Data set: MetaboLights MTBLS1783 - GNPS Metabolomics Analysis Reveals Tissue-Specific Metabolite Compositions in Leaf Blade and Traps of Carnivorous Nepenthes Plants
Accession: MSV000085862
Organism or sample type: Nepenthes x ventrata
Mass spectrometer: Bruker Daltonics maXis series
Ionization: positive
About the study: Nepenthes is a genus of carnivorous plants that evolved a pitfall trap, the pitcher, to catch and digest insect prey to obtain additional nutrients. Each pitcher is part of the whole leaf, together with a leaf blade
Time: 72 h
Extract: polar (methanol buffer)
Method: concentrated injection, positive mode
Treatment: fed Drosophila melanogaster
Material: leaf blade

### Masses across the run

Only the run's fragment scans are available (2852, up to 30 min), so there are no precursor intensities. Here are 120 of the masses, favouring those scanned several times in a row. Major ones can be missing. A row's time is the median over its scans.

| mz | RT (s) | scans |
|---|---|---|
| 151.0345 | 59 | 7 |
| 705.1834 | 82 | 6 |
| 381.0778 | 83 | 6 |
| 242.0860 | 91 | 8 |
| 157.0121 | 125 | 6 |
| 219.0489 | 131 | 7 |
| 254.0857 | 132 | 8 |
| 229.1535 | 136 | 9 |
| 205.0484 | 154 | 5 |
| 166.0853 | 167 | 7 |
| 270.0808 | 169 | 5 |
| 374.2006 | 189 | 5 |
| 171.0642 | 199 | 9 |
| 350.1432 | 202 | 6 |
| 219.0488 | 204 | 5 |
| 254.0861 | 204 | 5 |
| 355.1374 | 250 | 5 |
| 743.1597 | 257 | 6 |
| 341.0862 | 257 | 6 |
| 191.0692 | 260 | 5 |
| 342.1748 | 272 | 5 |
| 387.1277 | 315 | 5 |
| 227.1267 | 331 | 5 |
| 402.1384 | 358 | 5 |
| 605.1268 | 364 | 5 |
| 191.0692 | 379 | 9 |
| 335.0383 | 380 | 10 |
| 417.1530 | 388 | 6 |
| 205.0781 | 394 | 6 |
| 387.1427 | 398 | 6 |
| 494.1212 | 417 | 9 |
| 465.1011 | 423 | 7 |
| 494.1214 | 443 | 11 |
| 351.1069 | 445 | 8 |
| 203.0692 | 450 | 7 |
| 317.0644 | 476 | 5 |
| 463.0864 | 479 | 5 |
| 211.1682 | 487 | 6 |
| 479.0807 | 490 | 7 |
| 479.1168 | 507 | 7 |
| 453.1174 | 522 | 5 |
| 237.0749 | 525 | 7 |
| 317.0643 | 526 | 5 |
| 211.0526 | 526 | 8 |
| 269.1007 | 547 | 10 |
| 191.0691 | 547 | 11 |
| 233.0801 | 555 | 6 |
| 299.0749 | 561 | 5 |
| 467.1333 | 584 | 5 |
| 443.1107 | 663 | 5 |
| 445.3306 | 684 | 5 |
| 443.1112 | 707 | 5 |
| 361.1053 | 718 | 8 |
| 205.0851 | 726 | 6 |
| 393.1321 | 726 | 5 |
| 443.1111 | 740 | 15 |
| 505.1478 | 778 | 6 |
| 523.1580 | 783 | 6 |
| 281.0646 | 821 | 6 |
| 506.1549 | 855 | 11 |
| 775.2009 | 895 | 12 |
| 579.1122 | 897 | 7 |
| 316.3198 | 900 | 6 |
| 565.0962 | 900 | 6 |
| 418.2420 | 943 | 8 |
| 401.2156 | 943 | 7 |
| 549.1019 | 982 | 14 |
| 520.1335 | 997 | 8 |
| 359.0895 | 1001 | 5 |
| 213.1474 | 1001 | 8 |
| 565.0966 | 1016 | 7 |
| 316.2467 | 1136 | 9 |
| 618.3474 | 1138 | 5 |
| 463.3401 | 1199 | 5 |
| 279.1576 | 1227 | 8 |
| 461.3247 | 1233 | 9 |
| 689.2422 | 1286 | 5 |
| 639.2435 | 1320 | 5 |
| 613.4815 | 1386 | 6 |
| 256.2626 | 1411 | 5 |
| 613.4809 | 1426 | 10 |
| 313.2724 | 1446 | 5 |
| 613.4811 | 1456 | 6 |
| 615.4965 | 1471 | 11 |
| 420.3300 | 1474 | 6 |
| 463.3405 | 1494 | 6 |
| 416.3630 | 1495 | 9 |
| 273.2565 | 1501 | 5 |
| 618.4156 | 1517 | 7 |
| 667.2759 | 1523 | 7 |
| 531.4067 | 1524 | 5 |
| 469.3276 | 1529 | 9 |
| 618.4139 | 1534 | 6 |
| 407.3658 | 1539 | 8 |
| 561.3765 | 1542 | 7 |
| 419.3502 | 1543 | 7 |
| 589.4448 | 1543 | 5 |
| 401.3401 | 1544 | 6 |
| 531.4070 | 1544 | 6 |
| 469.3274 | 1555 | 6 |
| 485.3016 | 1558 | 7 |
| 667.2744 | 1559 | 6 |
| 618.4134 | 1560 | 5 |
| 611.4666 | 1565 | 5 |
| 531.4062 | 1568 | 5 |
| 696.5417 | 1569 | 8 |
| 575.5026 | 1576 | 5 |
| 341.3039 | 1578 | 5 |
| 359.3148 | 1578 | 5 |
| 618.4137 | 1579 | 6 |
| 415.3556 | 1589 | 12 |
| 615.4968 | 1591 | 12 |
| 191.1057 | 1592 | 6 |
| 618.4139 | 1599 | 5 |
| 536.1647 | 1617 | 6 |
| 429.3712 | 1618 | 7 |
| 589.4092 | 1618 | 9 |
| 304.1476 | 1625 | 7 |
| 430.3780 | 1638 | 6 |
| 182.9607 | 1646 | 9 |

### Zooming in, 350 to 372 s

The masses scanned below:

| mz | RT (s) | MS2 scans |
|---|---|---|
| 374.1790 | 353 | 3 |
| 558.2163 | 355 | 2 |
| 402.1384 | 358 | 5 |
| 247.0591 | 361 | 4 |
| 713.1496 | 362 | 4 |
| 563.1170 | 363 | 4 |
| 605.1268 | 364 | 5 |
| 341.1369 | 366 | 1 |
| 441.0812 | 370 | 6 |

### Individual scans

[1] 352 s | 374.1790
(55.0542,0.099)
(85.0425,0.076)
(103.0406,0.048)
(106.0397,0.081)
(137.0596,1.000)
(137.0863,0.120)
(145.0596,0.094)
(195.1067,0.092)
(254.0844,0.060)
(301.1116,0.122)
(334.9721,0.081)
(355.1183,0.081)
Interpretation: Tentatively Zingerone I(2)-glucopyranoside, COc1cc(CCC(C)=O)ccc1OC1OC(CO)C(O)C(O)C1O or a related isomer (C17H24O8, [M+NH4]+). Likely class: Organooxygen compounds. This scan alone may not settle the call.
Fragment ions:
  m/z 137.0596 C8H9O2+
  m/z 55.0542 C4H7+

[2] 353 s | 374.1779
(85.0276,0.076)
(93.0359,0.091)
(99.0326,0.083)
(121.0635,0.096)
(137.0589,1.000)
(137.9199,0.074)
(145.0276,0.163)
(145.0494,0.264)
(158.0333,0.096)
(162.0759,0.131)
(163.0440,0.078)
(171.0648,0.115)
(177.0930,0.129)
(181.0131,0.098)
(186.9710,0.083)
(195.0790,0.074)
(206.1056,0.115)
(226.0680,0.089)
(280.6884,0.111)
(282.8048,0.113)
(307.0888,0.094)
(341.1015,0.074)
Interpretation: Tentatively Zingerone I(2)-glucopyranoside, COc1cc(CCC(C)=O)ccc1OC1OC(CO)C(O)C(O)C1O or a related isomer (C17H24O8, [M+NH4]+). This scan alone may not settle the call.
Fragment ions:
  m/z 195.0790 C14H11O+
  m/z 181.0131 C8H5O5+
  m/z 171.0648 C8H11O4+
  m/z 162.0759 C6H12NO4+
  m/z 145.0494 C6H9O4+
  m/z 145.0276 C9H5O2+
  m/z 137.0589 C8H9O2+
  m/z 121.0635 C8H9O+
  m/z 85.0276 C4H5O2+

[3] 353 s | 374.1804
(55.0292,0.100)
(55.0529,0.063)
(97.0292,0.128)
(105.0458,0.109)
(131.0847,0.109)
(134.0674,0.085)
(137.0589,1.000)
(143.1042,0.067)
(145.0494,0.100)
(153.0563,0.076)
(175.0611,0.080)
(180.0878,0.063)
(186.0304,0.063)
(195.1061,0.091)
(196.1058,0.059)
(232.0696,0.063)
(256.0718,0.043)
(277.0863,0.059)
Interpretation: Tentatively Zingerone I(2)-glucopyranoside, COc1cc(CCC(C)=O)ccc1OC1OC(CO)C(O)C(O)C1O or a related isomer (C17H24O8, [M+NH4]+). This scan alone may not settle the call.
Fragment ions:
  m/z 145.0494 C6H9O4+
  m/z 137.0589 C8H9O2+
  m/z 131.0847 C10H11+
  m/z 97.0292 C5H5O2+

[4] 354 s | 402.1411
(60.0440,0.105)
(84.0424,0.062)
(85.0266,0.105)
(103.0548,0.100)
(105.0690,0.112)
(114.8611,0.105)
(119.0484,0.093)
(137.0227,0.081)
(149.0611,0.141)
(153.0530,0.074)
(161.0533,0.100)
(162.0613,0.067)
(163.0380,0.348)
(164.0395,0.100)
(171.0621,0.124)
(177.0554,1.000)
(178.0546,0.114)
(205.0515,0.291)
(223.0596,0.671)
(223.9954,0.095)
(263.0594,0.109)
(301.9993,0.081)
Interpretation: By mass alone: 105.0690 C8H9+, 103.0548 C8H7+, 60.0440 C2H6NO+. No confident formula. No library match.

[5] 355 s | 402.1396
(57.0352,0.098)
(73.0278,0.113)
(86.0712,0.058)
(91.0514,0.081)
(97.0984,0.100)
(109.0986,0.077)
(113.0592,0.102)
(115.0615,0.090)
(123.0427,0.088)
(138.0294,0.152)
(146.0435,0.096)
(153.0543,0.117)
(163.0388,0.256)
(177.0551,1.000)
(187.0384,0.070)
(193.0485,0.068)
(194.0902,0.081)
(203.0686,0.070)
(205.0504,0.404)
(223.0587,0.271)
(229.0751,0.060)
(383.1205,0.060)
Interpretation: Likely formula C17H20O10 ([M+NH4]+, ion C17H24NO10+). This scan alone may not settle the call.
Fragment ions:
  m/z 223.0587 C11H11O5+
  m/z 205.0504 C11H9O4+
  m/z 203.0686 C12H11O3+
  m/z 193.0485 C10H9O4+
  m/z 187.0384 C11H7O3+
  m/z 177.0551 C10H9O3+
  m/z 163.0388 C9H7O3+
  m/z 153.0543 C8H9O3+
  m/z 113.0592 C6H9O2+
  m/z 73.0278 C3H5O2+

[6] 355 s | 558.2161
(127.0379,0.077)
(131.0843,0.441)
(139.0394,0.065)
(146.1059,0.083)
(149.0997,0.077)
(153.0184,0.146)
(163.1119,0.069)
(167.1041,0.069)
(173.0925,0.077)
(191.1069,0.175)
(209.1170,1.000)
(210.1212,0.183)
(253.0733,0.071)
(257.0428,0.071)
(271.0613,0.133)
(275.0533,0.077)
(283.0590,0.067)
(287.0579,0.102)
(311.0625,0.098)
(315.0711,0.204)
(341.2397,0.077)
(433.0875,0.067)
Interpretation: Likely formula C25H32O13 ([M+NH4]+, ion C25H36NO13+).
Structure candidates for C25H32O13 [M+NH4]+, most likely first:
  O=C(O)CC1CCC(=O)C1CC=CCCOC1OC(COC(=O)c2cc(O)c(O)c(O)c2)C(O)C(O)C1O (18%)
  CC(C=CCC1C(=O)CCC1CC(=O)O)OC1OC(COC(=O)c2cc(O)c(O)c(O)c2)C(O)C(O)C1O (9%)
  none of these (73%)
Fragment ions:
  m/z 315.0711 C13H15O9+
  m/z 283.0590 C16H11O5+
  m/z 275.0533 C14H11O6+
  m/z 257.0428 C14H9O5+
  m/z 209.1170 C12H17O3+
  m/z 191.1069 C12H15O2+
  m/z 163.1119 C11H15O+
  m/z 153.0184 C7H5O4+
  m/z 139.0394 C7H7O3+
  m/z 131.0843 C10H11+
  m/z 127.0379 C6H7O3+

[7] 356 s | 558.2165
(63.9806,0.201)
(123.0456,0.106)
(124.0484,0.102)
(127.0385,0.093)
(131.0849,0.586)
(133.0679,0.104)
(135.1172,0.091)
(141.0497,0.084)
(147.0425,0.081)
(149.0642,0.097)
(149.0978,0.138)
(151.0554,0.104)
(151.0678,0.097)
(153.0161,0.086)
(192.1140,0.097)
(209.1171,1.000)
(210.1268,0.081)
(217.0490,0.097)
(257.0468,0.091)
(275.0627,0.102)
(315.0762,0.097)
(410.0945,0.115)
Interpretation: Tentative composition C25H36NO13+.
Structure candidates for C25H32O13 [M+NH4]+, most likely first:
  O=C(O)CC1CCC(=O)C1CC=CCCOC1OC(COC(=O)c2cc(O)c(O)c(O)c2)C(O)C(O)C1O (12%)
  CC(C=CCC1C(=O)CCC1CC(=O)O)OC1OC(COC(=O)c2cc(O)c(O)c(O)c2)C(O)C(O)C1O (8%)
  none of these (80%)
Fragment ions:
  m/z 410.0945 C14H20NO13+
  m/z 275.0627 C10H13NO8+•
  m/z 217.0490 C12H9O4+
  m/z 210.1268 C15H16N+
  m/z 209.1171 C12H17O3+
  m/z 135.1172 C10H15+
  m/z 131.0849 C10H11+
  m/z 127.0385 C6H7O3+

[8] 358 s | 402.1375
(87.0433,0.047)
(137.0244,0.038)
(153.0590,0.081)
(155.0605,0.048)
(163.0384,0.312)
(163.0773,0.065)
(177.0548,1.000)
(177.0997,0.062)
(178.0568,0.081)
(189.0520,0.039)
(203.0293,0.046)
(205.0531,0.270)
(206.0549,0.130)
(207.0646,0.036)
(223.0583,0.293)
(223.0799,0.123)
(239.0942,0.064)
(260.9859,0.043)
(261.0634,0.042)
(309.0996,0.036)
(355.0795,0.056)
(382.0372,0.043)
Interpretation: Tentative composition C17H24NO10+.
Fragment ions:
  m/z 260.9859 C8H5O10+
  m/z 223.0799 C8H15O7+
  m/z 223.0583 C11H11O5+
  m/z 177.0548 C10H9O3+
  m/z 163.0384 C9H7O3+
  m/z 87.0433 C4H7O2+

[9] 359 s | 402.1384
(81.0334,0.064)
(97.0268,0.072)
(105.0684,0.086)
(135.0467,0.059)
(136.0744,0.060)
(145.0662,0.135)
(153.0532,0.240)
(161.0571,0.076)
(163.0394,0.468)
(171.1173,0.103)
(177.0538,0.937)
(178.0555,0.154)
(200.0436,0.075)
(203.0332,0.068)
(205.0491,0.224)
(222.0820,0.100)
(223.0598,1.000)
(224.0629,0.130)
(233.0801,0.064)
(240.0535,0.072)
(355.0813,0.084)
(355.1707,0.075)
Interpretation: Likely formula C17H20O10 ([M+NH4]+, ion C17H24NO10+).
Fragment ions:
  m/z 233.0801 C13H13O4+
  m/z 223.0598 C11H11O5+
  m/z 205.0491 C11H9O4+
  m/z 203.0332 C11H7O4+
  m/z 177.0538 C10H9O3+
  m/z 171.1173 C13H15+
  m/z 163.0394 C9H7O3+
  m/z 81.0334 C5H5O+

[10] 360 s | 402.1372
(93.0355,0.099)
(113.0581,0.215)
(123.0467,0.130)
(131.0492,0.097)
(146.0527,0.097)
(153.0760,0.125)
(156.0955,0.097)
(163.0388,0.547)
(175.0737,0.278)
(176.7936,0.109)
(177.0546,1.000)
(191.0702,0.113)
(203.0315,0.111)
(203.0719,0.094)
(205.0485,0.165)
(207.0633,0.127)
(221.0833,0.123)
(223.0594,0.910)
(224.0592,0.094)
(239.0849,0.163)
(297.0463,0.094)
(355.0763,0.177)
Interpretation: Likely formula C17H20O10 ([M+NH4]+, ion C17H24NO10+).
Structure candidates for C17H20O10 [M+NH4]+, most likely first:
  O=C(CCc1occc2cc(O)c(O)c1-2)OC1OC(CO)C(O)C(O)C1O (10%)
  none of these (90%)
Fragment ions:
  m/z 223.0594 C11H11O5+
  m/z 221.0833 C15H11NO+•
  m/z 205.0485 C11H9O4+
  m/z 191.0702 C11H11O3+
  m/z 177.0546 C10H9O3+
  m/z 163.0388 C9H7O3+
  m/z 153.0760 C5H13O5+
  m/z 131.0492 C9H7O+

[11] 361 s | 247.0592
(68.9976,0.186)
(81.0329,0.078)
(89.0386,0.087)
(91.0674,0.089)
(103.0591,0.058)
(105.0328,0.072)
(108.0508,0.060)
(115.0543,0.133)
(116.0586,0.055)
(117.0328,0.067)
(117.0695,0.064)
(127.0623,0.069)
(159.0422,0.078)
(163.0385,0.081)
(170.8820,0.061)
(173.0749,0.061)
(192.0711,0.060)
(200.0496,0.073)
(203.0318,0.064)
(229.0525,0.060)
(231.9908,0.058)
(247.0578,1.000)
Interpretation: The ion is C13H11O5+.

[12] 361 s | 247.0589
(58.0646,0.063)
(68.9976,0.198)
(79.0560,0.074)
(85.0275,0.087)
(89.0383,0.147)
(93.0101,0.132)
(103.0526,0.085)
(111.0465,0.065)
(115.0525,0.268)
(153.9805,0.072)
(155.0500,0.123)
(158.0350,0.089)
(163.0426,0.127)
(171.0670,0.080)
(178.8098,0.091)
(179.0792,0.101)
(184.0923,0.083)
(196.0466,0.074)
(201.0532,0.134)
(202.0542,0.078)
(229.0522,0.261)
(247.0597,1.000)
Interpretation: Likely formula C13H10O5 ([M+H]+, ion C13H11O5+).

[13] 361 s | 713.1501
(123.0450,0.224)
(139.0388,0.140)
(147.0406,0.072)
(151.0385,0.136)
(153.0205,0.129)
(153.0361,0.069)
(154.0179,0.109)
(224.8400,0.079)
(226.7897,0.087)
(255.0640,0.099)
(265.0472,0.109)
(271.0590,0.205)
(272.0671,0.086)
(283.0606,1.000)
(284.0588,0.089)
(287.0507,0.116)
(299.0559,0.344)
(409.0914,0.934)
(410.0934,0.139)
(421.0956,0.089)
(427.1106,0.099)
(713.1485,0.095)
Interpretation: Likely formula C37H28O15 ([M+H]+, ion C37H29O15+).
Fragment ions:
  m/z 713.1485 C37H29O15+ precursor
  m/z 409.0914 C22H17O8+
  m/z 299.0559 C16H11O6+
  m/z 283.0606 C16H11O5+
  m/z 271.0590 C15H11O5+
  m/z 255.0640 C15H11O4+
  m/z 151.0385 C8H7O3+
  m/z 139.0388 C7H7O3+

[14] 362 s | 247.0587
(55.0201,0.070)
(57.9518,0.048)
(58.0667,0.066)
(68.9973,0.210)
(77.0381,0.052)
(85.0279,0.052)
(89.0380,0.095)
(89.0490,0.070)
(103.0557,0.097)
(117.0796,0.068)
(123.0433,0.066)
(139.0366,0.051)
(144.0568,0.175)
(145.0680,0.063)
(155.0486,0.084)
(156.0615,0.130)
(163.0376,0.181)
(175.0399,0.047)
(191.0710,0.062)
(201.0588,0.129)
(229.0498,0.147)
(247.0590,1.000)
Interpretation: [M+H]+ of C13H10O5; best candidate, uncertain: hispidin, O=c1cc(O)cc(C=Cc2ccc(O)c(O)c2)o1.
Structure candidates for C13H10O5 [M+H]+, most likely first:
  hispidin, O=c1cc(O)cc(C=Cc2ccc(O)c(O)c2)o1 (57%)
  6-[(E)-2-(2,4-dihydroxyphenyl)ethenyl]-4-hydroxypyran-2-one, O=c1cc(O)cc(C=Cc2ccc(O)cc2O)o1 (in silico) (4%)
  O=c1cc(O)cc(C=Cc2cc(O)ccc2O)o1 (in silico) (3%)
  none of these (36%)
Fragment ions:
  m/z 247.0590 C13H11O5+ precursor
  m/z 229.0498 C13H9O4+ (H2O lost)
  m/z 191.0710 C11H11O3+ (C2O2 lost)
  m/z 163.0376 C9H7O3+ (C4H4O2 lost)
  m/z 155.0486 C11H7O+ (C2H4O4 lost)
  m/z 144.0568 C10H8O+•
  m/z 123.0433 C7H7O2+
  m/z 89.0380 C7H5+
  m/z 85.0279 C4H5O2+
  m/z 77.0381 C6H5+
  m/z 68.9973 C3HO2+

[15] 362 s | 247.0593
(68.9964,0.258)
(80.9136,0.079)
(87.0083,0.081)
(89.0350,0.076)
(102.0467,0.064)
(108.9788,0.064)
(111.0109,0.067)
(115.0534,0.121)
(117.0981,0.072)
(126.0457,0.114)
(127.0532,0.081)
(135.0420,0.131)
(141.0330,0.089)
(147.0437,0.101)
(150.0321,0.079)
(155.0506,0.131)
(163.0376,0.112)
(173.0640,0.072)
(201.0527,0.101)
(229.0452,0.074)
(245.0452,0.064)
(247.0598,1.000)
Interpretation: The ion is C13H11O5+.

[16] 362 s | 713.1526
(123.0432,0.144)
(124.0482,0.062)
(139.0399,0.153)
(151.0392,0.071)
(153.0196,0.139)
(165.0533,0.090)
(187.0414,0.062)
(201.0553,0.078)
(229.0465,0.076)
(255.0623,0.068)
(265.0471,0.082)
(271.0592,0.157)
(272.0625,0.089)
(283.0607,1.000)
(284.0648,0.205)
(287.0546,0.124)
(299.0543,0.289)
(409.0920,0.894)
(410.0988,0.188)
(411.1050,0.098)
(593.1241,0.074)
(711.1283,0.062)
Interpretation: Likely formula C37H28O15 ([M+H]+, ion C37H29O15+).
Fragment ions:
  m/z 593.1241 C30H25O13+
  m/z 411.1050 C22H19O8+
  m/z 410.0988 C22H18O8+•
  m/z 409.0920 C22H17O8+
  m/z 299.0543 C16H11O6+
  m/z 287.0546 C15H11O6+
  m/z 283.0607 C16H11O5+
  m/z 271.0592 C15H11O5+
  m/z 201.0553 C12H9O3+
  m/z 165.0533 C9H9O3+
  m/z 151.0392 C8H7O3+
  m/z 123.0432 C7H7O2+

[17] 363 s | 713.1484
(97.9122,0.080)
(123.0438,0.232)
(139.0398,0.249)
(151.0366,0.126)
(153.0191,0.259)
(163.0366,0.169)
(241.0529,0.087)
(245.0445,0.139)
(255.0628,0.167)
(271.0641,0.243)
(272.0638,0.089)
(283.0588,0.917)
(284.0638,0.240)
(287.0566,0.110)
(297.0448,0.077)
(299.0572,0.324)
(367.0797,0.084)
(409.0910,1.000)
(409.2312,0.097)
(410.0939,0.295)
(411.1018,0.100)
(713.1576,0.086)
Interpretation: Likely formula C37H28O15 ([M+H]+, ion C37H29O15+).
Fragment ions:
  m/z 411.1018 C29H15O3+
  m/z 409.0910 C22H17O8+
  m/z 367.0797 C20H15O7+
  m/z 297.0448 C9H13O11+
  m/z 283.0588 C16H11O5+
  m/z 245.0445 C13H9O5+
  m/z 123.0438 C7H7O2+

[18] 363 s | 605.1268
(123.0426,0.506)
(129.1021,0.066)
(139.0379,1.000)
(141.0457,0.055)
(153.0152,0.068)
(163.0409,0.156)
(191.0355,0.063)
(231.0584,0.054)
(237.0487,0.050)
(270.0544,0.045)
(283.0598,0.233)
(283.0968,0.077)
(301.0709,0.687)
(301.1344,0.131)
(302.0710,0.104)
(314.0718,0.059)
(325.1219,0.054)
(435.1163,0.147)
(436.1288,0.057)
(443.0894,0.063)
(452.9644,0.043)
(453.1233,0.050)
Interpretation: Likely formula C31H24O13 ([M+H]+, ion C31H25O13+).
Fragment ions:
  m/z 443.0894 C29H15O5+
  m/z 325.1219 C23H17O2+
  m/z 301.0709 C16H13O6+
  m/z 283.0968 C17H15O4+
  m/z 283.0598 C16H11O5+
  m/z 139.0379 C7H7O3+

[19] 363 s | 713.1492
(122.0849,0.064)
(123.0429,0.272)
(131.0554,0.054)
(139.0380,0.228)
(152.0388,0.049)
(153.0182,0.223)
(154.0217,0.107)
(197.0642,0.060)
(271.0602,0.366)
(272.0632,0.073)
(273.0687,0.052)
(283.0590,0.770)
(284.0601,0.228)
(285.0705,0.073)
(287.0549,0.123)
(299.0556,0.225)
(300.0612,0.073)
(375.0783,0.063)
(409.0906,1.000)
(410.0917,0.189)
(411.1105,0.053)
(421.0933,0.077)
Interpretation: Likely formula C37H28O15 ([M+H]+, ion C37H29O15+).
Fragment ions:
  m/z 421.0933 C23H17O8+
  m/z 409.0906 C22H17O8+
  m/z 299.0556 C16H11O6+
  m/z 287.0549 C15H11O6+
  m/z 283.0590 C16H11O5+
  m/z 271.0602 C15H11O5+
  m/z 197.0642 C6H13O7+
  m/z 153.0182 C7H5O4+
  m/z 139.0380 C7H7O3+
  m/z 123.0429 C7H7O2+

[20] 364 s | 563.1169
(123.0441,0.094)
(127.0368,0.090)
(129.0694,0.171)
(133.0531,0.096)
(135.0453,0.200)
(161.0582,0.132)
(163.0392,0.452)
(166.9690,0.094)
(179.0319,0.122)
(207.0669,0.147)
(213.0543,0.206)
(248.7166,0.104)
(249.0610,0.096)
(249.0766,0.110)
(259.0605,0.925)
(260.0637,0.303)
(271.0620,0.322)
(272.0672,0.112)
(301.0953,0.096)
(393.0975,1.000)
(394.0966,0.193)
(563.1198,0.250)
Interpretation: By mass alone: 129.0694 C10H9+, 123.0441 C7H7O2+. No confident formula. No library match.

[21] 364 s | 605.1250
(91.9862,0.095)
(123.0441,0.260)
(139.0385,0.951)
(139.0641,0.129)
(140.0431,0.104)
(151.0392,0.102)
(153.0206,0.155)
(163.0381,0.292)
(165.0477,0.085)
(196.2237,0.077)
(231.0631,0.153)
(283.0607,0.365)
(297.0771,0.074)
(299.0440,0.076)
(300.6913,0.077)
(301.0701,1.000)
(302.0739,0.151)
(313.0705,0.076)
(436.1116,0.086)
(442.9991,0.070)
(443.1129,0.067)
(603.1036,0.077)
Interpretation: Likely formula C31H24O13 ([M+H]+, ion C31H25O13+). Likely class: Flavonoids.
Fragment ions:
  m/z 443.1129 C26H19O7+
  m/z 313.0705 C17H13O6+
  m/z 301.0701 C16H13O6+
  m/z 283.0607 C16H11O5+
  m/z 163.0381 C9H7O3+
  m/z 151.0392 C8H7O3+
  m/z 139.0385 C7H7O3+
  m/z 123.0441 C7H7O2+

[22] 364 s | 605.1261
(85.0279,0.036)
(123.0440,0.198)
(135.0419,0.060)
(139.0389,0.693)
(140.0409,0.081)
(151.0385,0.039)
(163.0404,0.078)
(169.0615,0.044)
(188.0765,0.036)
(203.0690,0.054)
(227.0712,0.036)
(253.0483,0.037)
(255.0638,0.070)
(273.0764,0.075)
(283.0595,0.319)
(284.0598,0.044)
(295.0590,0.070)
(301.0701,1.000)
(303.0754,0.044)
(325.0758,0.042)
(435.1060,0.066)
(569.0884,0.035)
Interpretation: Likely formula C31H24O13 ([M+H]+, ion C31H25O13+). Likely class: Flavonoids.
Fragment ions:
  m/z 435.1060 C24H19O8+
  m/z 301.0701 C16H13O6+
  m/z 295.0590 C17H11O5+
  m/z 283.0595 C16H11O5+
  m/z 273.0764 C15H13O5+
  m/z 255.0638 C15H11O4+
  m/z 203.0690 C12H11O3+
  m/z 139.0389 C7H7O3+
  m/z 123.0440 C7H7O2+

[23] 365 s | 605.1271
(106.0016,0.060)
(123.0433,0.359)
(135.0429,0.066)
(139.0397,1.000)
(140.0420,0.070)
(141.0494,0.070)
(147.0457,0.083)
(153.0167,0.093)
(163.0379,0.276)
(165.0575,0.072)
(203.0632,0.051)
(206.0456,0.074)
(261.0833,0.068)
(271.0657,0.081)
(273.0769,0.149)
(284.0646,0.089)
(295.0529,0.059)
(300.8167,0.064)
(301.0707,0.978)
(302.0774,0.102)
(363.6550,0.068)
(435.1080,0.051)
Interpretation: Likely formula C31H24O13 ([M+H]+, ion C31H25O13+). Likely class: Flavonoids.
Fragment ions:
  m/z 435.1080 C24H19O8+
  m/z 302.0774 C16H14O6+•
  m/z 301.0707 C16H13O6+
  m/z 273.0769 C15H13O5+
  m/z 163.0379 C9H7O3+
  m/z 139.0397 C7H7O3+
  m/z 135.0429 C8H7O2+
  m/z 123.0433 C7H7O2+

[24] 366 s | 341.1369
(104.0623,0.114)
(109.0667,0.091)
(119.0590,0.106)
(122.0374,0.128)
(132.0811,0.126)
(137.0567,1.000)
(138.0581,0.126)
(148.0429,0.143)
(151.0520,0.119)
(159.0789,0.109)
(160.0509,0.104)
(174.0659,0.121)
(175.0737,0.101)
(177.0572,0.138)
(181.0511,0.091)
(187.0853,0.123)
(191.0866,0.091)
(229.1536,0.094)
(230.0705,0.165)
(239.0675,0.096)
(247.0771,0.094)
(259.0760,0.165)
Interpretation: By mass alone: 132.0811 C9H10N+. No confident formula. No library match.

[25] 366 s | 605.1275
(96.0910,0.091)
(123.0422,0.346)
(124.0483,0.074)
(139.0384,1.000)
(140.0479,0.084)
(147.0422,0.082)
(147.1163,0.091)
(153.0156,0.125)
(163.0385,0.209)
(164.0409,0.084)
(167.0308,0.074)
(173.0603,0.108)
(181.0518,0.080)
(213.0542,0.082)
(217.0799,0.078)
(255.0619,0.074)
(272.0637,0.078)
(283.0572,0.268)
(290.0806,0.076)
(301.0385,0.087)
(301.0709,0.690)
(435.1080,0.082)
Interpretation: Likely formula C31H24O13 ([M+H]+, ion C31H25O13+). This scan alone may not settle the call.
Fragment ions:
  m/z 435.1080 C24H19O8+
  m/z 301.0709 C16H13O6+
  m/z 301.0385 C8H13O12+
  m/z 213.0542 C13H9O3+
  m/z 173.0603 C11H9O2+
  m/z 163.0385 C9H7O3+
  m/z 147.1163 C11H15+
  m/z 139.0384 C7H7O3+

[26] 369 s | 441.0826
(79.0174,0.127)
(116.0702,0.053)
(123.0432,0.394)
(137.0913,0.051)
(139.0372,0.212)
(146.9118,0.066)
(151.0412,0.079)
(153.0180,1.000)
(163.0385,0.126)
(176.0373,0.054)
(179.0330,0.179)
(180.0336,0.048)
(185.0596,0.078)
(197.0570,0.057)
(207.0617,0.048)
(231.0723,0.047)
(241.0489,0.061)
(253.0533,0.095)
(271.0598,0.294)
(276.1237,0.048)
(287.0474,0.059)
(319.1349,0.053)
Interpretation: By mass alone: 116.0702 C5H10NO2+, 79.0174 C5H3O+. No confident formula. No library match.

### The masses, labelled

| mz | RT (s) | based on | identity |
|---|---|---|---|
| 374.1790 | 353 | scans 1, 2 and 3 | tentatively Zingerone I(2)-glucopyranoside or an isomer, C17H24O8 [M+NH4]+ |
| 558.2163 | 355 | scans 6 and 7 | probably C25H32O13 [M+NH4]+ |
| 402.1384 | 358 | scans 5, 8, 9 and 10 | probably C17H20O10 [M+NH4]+ |
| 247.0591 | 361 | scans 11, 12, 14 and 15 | tentatively hispidin, C13H10O5 [M+H]+ |
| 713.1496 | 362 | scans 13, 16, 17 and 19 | probably C37H28O15 [M+H]+ |
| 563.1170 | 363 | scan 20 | unknown |
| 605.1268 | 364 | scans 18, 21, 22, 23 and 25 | probably C31H24O13 [M+H]+ |
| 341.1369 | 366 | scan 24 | unknown |
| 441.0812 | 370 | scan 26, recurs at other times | unknown (perhaps background, or a peak's tail) |